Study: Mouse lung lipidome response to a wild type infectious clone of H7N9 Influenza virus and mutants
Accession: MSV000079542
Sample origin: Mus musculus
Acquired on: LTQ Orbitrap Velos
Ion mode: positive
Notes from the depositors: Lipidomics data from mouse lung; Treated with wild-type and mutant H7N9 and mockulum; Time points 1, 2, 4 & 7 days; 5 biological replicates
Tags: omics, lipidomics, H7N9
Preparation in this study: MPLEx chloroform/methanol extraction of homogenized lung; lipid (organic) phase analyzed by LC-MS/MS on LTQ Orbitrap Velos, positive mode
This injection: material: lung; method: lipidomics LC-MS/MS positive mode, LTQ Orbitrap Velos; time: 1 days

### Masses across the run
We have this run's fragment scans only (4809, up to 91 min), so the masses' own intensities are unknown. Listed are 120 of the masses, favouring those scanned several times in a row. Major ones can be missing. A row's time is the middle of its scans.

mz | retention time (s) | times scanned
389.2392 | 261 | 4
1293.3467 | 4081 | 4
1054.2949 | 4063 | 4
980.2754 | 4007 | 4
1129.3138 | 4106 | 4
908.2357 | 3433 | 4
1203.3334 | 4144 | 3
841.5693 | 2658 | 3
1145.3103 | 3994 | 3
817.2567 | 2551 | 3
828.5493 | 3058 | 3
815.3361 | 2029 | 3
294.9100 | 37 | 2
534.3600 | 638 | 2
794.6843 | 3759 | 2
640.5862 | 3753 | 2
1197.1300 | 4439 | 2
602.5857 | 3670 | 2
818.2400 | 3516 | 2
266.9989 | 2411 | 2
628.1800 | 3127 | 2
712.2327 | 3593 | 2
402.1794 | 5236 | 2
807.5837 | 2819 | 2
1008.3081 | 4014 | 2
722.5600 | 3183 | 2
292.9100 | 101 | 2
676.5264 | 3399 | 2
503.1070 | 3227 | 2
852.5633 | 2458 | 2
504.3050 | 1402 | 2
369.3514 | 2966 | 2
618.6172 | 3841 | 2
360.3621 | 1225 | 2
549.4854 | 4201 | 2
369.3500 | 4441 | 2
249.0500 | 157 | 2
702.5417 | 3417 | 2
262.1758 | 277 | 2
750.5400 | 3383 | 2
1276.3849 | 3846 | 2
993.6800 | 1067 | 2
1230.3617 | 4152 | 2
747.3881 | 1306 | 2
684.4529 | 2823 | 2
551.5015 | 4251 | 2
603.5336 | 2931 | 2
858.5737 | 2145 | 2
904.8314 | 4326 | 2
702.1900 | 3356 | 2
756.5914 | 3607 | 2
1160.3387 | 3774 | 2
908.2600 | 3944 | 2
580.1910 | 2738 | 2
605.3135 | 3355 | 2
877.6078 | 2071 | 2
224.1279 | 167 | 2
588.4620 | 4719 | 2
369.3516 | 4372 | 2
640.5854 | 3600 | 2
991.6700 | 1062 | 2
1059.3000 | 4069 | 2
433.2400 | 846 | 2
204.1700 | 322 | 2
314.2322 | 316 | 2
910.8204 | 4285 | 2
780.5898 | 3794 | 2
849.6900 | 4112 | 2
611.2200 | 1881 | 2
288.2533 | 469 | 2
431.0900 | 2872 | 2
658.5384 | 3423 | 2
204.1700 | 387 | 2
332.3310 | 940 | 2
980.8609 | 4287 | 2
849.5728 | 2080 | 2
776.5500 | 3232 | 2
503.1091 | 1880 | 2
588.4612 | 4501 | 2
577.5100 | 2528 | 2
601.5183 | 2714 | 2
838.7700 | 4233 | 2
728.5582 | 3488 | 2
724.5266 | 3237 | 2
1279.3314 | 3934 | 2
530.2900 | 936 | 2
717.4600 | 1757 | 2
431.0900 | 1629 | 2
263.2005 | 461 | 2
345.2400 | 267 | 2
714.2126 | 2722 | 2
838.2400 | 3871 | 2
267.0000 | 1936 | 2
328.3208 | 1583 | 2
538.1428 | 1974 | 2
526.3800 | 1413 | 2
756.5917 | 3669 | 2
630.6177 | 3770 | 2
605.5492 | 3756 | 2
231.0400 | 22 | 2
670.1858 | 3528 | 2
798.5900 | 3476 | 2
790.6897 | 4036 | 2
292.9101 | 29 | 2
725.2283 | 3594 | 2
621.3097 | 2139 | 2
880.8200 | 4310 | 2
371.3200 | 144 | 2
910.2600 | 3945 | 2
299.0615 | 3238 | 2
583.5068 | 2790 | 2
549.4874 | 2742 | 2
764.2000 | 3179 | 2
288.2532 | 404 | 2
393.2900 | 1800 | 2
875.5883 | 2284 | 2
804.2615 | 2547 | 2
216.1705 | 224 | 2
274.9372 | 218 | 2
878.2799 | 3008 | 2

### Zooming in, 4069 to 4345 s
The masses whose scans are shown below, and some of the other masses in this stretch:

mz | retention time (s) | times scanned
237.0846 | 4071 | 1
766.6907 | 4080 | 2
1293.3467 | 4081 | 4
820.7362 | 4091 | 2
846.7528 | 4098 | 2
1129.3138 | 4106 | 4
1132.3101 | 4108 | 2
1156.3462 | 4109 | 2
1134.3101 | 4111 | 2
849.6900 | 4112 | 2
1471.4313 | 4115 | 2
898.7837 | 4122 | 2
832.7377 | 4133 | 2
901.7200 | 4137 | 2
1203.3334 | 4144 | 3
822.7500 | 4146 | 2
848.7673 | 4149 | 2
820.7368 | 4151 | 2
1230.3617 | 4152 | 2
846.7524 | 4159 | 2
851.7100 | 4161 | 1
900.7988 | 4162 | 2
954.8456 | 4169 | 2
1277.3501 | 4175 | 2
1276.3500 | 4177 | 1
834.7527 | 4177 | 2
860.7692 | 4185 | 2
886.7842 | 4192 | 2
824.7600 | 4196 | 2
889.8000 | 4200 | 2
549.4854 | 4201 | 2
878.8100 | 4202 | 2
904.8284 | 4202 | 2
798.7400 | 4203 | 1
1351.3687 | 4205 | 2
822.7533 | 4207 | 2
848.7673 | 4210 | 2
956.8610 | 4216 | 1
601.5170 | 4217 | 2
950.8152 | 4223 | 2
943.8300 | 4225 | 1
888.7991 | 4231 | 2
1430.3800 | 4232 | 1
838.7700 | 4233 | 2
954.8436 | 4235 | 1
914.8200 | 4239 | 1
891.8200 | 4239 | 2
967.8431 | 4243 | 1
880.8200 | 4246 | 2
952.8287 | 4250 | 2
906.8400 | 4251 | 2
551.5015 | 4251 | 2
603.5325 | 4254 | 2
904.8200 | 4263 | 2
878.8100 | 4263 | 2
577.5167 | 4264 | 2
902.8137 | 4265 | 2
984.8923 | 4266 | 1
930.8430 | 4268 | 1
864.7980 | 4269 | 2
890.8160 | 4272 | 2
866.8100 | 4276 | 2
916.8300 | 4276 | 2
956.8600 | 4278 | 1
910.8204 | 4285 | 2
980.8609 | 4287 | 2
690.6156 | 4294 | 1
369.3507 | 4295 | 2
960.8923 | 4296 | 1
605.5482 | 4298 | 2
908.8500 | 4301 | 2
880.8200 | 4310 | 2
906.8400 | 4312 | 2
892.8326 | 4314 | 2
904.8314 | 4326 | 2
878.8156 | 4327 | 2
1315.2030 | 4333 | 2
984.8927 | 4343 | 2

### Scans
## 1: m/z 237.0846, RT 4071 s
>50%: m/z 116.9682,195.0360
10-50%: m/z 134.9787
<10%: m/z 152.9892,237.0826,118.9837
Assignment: Reads as calcium adduct ion (CaC8H21O3S+). Estimated probability 0.93.

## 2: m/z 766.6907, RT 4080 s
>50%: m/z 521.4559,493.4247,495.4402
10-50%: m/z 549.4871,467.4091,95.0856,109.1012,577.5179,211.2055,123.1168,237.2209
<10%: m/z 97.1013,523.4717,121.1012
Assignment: Lipid: TG 44:1 (C47H88O6, [M+NH4]+).
Assigned peaks:
  95.0856 C7H11+
  97.1013 C7H13+
  109.1012 C8H13+
  121.1012 C9H13+
  123.1168 C9H15+
  211.2055 C14H27O+
  237.2209 C16H29O+
  467.4091 C29H55O4+
  493.4247 C31H57O4+
  495.4402 C31H59O4+
  521.4559 C33H61O4+
  523.4717 C33H63O4+
  549.4871 C35H65O4+
  577.5179 C37H69O4+

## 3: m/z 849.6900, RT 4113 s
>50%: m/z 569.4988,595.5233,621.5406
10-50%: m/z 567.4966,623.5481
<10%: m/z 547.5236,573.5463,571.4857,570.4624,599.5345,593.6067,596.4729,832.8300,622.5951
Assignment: Best ion formula, uncertain: C53H94NaO6+. A better scan would help confirm this.

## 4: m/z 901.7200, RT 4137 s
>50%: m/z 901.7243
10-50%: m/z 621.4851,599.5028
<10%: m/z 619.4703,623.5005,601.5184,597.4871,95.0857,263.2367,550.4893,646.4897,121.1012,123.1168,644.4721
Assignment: C57H98NaO6+; most likely C57H98O6 as [M+Na]+. No structure assigned. Estimated probability 0.96.
Assigned peaks:
  95.0857 C7H11+
  121.1012 C9H13+
  123.1168 C9H15+
  263.2367 C18H31O+
  901.7243 precursor

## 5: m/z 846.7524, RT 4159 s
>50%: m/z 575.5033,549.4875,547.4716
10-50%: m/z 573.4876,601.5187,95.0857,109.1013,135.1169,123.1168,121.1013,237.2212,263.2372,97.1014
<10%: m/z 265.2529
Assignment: triacylglycerol; TG 50:3; C53H96O6; [M+NH4]+. Only the total of carbons and double bonds is known.
Assigned peaks:
  95.0857 C7H11+
  97.1014 C7H13+
  109.1013 C8H13+
  121.1013 C9H13+
  123.1168 C9H15+
  135.1169 C10H15+
  237.2212 C16H29O+
  263.2372 C18H31O+
  265.2529 C18H33O+
  547.4716 C35H63O4+
  549.4875 C35H65O4+
  573.4876 C37H65O4+
  575.5033 C37H67O4+
  601.5187 C39H69O4+

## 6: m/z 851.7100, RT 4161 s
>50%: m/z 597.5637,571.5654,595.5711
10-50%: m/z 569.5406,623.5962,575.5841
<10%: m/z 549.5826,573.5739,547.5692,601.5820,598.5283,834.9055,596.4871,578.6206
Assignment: Comes out with scan 5, and the two masses fit one molecule, C53H96O6, as [M+NH4]+ there and [M+Na]+ here. That would make the ion C53H96NaO6+.

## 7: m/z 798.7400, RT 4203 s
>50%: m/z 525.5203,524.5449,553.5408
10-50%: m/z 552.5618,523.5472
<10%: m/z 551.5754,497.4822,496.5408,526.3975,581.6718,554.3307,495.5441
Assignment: Best ion formula, uncertain: C49H98NO6+. The selected precursor is its M+2 isotope peak.

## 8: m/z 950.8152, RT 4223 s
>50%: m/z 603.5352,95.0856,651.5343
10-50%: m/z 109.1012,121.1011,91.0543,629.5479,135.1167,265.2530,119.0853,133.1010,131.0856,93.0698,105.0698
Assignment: triacylglycerol; TG 58:7; C61H104O6; [M+NH4]+. Sum composition; the individual chains are not resolved.
Assigned peaks:
  91.0543 C7H7+
  93.0698 C7H9+
  95.0856 C7H11+
  105.0698 C8H9+
  109.1012 C8H13+
  119.0853 C9H11+
  121.1011 C9H13+
  131.0856 C10H11+
  133.1010 C10H13+
  135.1167 C10H15+
  265.2530 C18H33O+
  603.5352 C39H71O4+
  629.5479 C41H73O4+
  651.5343 C43H71O4+

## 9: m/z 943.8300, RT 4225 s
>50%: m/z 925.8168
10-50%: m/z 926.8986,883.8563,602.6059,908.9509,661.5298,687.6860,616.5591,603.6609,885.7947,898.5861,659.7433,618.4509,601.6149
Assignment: Best ion formula, uncertain: C60H111O7+.

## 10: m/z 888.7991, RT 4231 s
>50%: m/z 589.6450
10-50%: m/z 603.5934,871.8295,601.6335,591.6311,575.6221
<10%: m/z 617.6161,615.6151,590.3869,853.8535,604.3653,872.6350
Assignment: Composition C56H106NO6+; not identified further. A better scan would help confirm this.

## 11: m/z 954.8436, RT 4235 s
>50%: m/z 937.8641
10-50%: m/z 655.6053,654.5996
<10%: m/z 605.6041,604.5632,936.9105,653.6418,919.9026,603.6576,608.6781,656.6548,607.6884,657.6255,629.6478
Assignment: Best ion formula, uncertain: C61H112NO6+. A better scan would help confirm this. Some main peaks are unassigned, so the spectrum may be mixed.

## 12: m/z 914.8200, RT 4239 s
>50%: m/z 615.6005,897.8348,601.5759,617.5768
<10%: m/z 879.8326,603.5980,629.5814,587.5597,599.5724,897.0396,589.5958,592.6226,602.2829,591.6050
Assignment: Best ion formula, uncertain: C58H108NO6+. A better scan would help confirm this.

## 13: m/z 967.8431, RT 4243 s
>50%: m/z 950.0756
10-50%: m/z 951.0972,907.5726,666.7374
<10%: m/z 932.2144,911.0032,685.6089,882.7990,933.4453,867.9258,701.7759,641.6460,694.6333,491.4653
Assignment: Best ion formula, uncertain: C61H111N2O6+. This ion alone may not settle the call.

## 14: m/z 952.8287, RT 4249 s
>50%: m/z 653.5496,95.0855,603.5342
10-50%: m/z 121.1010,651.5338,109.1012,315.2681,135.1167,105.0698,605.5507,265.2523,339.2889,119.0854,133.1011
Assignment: triacylglycerol; TG 58:6; C61H106O6; [M+NH4]+.
Assigned peaks:
  95.0855 C7H11+
  105.0698 C8H9+
  109.1012 C8H13+
  119.0854 C9H11+
  121.1010 C9H13+
  133.1011 C10H13+
  135.1167 C10H15+
  265.2523 C18H33O+
  315.2681 C22H35O+
  339.2889 C21H39O3+
  603.5342 C39H71O4+
  605.5507 C39H73O4+
  651.5338 C43H71O4+
  653.5496 C43H73O4+

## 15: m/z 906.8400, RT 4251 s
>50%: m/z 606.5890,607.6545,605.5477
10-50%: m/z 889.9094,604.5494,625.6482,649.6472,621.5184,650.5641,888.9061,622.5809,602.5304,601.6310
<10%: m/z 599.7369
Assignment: Best ion formula, uncertain: C57H110NO6+. The selected precursor is its M+2 isotope peak.

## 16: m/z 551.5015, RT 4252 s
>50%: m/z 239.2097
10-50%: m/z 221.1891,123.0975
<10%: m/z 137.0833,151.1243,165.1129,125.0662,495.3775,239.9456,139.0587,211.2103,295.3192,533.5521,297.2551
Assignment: Composition C35H67O4+; not identified further. A better scan would help confirm this.

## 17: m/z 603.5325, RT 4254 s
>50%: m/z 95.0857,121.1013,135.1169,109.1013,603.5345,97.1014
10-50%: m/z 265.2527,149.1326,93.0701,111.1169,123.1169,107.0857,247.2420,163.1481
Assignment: Composition C39H71O4+; not identified further. Estimated probability 1.00.
Assigned peaks:
  93.0701 C7H9+
  95.0857 C7H11+
  97.1014 C7H13+
  107.0857 C8H11+
  109.1013 C8H13+
  111.1169 C8H15+
  121.1013 C9H13+
  123.1169 C9H15+
  135.1169 C10H15+
  149.1326 C11H17+
  163.1481 C12H19+
  247.2420 C18H31+
  265.2527 C18H33O+
  603.5345 precursor

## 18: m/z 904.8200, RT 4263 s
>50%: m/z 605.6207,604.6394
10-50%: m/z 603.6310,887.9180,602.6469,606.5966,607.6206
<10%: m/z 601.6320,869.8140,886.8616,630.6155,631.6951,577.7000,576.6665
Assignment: Best ion formula, uncertain: C57H108NO6+. The selected precursor is its M+2 isotope peak. Estimated probability 0.64.

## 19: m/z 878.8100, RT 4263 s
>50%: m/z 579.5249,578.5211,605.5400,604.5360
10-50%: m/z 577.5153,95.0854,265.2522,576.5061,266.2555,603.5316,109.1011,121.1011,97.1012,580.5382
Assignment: Best ion formula, uncertain: C55H106NO6+. The selected precursor is its M+2 isotope peak. Estimated probability 0.64.

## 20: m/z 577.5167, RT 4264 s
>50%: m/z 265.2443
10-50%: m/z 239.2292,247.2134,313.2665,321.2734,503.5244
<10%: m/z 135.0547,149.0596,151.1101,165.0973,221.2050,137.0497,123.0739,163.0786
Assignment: Composition C37H69O4+; not identified further. A better scan would help confirm this.

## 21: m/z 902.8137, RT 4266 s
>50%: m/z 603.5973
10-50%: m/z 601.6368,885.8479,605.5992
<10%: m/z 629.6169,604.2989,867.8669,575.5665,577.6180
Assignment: Best ion formula, uncertain: C57H108NO6+. Estimated probability 0.79.

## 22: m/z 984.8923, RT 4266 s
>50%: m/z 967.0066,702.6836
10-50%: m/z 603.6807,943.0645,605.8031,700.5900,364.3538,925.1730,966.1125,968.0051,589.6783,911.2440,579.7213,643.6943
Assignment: Best ion formula, uncertain: C63H118NO6+.

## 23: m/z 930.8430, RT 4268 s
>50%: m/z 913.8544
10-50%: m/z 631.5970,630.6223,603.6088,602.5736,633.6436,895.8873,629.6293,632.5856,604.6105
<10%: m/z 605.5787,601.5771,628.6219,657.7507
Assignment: Best ion formula, uncertain: C59H112NO6+. A better scan would help confirm this.

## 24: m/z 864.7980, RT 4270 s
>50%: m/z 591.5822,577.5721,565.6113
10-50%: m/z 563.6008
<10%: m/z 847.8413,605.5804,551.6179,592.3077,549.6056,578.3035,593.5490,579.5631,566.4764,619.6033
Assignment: Composition C54H106NO6+; not identified further. A better scan would help confirm this.

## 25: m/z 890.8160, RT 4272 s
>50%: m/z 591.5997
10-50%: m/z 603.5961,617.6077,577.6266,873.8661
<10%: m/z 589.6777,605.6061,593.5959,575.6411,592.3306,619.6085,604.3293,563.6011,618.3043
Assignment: Best ion formula, uncertain: C56H108NO6+. A better scan would help confirm this.

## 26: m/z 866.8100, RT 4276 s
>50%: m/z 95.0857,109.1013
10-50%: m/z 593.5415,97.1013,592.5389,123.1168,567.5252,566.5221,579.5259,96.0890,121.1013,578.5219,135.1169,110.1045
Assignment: Best ion formula, uncertain: C54H106NO6+.

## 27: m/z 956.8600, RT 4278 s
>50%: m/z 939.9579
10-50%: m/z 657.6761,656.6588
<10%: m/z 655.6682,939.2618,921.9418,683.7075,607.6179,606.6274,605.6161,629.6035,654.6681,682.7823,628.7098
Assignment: Best ion formula, uncertain: C61H114NO6+. Some main peaks are unassigned, so the spectrum may be mixed.

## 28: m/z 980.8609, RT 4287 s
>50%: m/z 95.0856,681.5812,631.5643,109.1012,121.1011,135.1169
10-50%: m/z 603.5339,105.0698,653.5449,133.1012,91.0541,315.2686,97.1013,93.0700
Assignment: [M+NH4]+ of TG 60:6, C63H110O6 (rule-based lipid annotation).
Assigned peaks:
  91.0541 C7H7+
  93.0700 C7H9+
  95.0856 C7H11+
  97.1013 C7H13+
  105.0698 C8H9+
  109.1012 C8H13+
  121.1011 C9H13+
  133.1012 C10H13+
  135.1169 C10H15+
  315.2686 C22H35O+
  603.5339 C39H71O4+
  631.5643 C41H75O4+
  681.5812 C45H77O4+

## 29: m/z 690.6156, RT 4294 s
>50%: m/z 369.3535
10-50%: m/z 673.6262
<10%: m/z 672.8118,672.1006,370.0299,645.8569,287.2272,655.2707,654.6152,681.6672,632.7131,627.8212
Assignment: [M+NH4]+ of CE 20:4, C47H76O2 (rule-based lipid annotation).
Assigned peaks:
  369.3535 C27H45+

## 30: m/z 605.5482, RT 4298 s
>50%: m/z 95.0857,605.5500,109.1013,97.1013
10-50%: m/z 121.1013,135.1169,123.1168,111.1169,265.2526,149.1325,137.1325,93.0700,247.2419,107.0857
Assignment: Composition C39H73O4+; not identified further. Estimated probability 0.96. Class: Glycerolipids.
Assigned peaks:
  93.0700 C7H9+
  95.0857 C7H11+
  97.1013 C7H13+
  107.0857 C8H11+
  109.1013 C8H13+
  111.1169 C8H15+
  121.1013 C9H13+
  123.1168 C9H15+
  135.1169 C10H15+
  137.1325 C10H17+
  149.1325 C11H17+
  247.2419 C18H31+
  265.2526 C18H33O+
  605.5500 precursor

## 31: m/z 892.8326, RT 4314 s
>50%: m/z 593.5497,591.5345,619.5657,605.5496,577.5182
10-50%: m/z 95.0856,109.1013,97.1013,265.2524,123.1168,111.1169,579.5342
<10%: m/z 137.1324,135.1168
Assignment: triacylglycerol; TG 53:1; C56H106O6; [M+NH4]+. Only the total of carbons and double bonds is known.
Assigned peaks:
  95.0856 C7H11+
  97.1013 C7H13+
  109.1013 C8H13+
  111.1169 C8H15+
  123.1168 C9H15+
  135.1168 C10H15+
  137.1324 C10H17+
  265.2524 C18H33O+
  577.5182 C37H69O4+
  579.5342 C37H71O4+
  591.5345 C38H71O4+
  593.5497 C38H73O4+
  605.5496 C39H73O4+
  619.5657 C40H75O4+

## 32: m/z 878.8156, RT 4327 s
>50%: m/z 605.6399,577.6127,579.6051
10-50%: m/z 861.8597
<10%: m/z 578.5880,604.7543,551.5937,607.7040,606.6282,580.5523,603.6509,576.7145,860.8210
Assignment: Composition C55H108NO6+; not identified further.

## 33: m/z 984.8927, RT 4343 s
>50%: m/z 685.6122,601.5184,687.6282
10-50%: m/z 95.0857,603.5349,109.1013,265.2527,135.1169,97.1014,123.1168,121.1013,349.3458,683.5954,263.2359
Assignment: Lipid: TG 60:4 (C63H114O6, [M+NH4]+).
Assigned peaks:
  95.0857 C7H11+
  97.1014 C7H13+
  109.1013 C8H13+
  121.1013 C9H13+
  123.1168 C9H15+
  135.1169 C10H15+
  263.2359 C18H31O+
  265.2527 C18H33O+
  349.3458 C24H45O+
  601.5184 C39H69O4+
  603.5349 C39H71O4+
  683.5954 C45H79O4+
  685.6122 C45H81O4+
  687.6282 C45H83O4+

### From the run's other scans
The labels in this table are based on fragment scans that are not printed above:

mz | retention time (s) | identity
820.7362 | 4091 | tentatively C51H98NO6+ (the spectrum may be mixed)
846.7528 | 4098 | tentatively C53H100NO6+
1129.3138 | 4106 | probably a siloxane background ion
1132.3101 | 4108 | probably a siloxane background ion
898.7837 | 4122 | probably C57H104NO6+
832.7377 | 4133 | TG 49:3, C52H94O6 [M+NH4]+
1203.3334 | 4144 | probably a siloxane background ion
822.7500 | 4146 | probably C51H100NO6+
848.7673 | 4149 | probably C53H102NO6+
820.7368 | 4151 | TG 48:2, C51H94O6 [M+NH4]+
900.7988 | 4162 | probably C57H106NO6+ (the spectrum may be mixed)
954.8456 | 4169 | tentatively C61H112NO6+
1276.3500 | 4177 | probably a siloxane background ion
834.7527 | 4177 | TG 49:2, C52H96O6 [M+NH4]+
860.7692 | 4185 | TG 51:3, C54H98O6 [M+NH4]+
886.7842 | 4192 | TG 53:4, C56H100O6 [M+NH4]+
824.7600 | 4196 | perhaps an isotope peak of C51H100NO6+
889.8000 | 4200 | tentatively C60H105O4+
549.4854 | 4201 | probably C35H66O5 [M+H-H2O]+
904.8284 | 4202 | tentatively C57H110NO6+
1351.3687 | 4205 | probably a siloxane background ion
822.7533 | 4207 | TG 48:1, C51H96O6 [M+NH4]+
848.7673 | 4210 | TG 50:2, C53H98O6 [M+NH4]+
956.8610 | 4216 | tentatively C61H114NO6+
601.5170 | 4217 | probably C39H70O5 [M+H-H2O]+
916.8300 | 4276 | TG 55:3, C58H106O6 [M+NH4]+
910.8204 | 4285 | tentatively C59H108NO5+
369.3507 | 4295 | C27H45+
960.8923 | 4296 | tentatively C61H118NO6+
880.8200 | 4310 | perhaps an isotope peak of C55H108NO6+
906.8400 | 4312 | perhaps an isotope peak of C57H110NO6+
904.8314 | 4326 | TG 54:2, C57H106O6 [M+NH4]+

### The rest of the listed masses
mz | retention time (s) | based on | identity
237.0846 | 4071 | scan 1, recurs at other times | probably a calcium adduct ion (perhaps background, or a peak's tail)
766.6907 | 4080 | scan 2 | TG 44:1, C47H88O6 [M+NH4]+
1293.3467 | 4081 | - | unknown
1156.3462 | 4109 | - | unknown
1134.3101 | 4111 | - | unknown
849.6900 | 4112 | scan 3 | tentatively C53H94NaO6+
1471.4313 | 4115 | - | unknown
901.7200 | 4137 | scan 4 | probably C57H98O6 [M+Na]+
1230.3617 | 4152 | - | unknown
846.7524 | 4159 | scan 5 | TG 50:3, C53H96O6 [M+NH4]+
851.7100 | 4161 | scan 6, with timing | probably [M+Na]+ of the molecule that gives 846.7524 (TG 50:3)
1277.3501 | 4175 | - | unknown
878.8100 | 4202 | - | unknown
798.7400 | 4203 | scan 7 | perhaps an isotope peak of C49H98NO6+
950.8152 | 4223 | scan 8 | TG 58:7, C61H104O6 [M+NH4]+
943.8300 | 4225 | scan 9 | tentatively C60H111O7+
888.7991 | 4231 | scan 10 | probably C56H106NO6+
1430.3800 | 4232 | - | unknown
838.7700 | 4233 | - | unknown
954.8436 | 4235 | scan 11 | tentatively C61H112NO6+ (the spectrum may be mixed)
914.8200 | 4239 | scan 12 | tentatively C58H108NO6+
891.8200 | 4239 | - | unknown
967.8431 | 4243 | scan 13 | tentatively C61H111N2O6+
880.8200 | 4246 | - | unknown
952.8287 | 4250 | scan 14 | TG 58:6, C61H106O6 [M+NH4]+
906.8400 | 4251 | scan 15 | perhaps an isotope peak of C57H110NO6+
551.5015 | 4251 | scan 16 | probably C35H67O4+
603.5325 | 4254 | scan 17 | C39H71O4+
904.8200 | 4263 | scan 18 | perhaps an isotope peak of C57H108NO6+
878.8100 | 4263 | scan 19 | perhaps an isotope peak of C55H106NO6+
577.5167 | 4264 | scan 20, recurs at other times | probably C37H69O4+ (perhaps background, or a peak's tail)
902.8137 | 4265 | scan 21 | tentatively C57H108NO6+
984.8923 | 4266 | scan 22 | tentatively C63H118NO6+
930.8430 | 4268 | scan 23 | tentatively C59H112NO6+
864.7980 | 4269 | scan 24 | probably C54H106NO6+
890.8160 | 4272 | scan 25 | tentatively C56H108NO6+
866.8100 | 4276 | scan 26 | perhaps an isotope peak of C54H106NO6+
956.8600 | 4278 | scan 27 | tentatively C61H114NO6+ (the spectrum may be mixed)
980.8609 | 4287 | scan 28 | TG 60:6, C63H110O6 [M+NH4]+
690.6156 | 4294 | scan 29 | CE 20:4, C47H76O2 [M+NH4]+
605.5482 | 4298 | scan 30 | C39H73O4+
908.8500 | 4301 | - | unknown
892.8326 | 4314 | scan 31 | TG 53:1, C56H106O6 [M+NH4]+
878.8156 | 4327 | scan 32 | probably C55H108NO6+
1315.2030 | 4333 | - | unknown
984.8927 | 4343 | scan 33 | TG 60:4, C63H114O6 [M+NH4]+

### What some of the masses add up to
- At 4159 s, 2 masses probably come from one molecule, TG 50:3 (C53H96O6): 846.7524 [M+NH4]+ and 851.7100 [M+Na]+.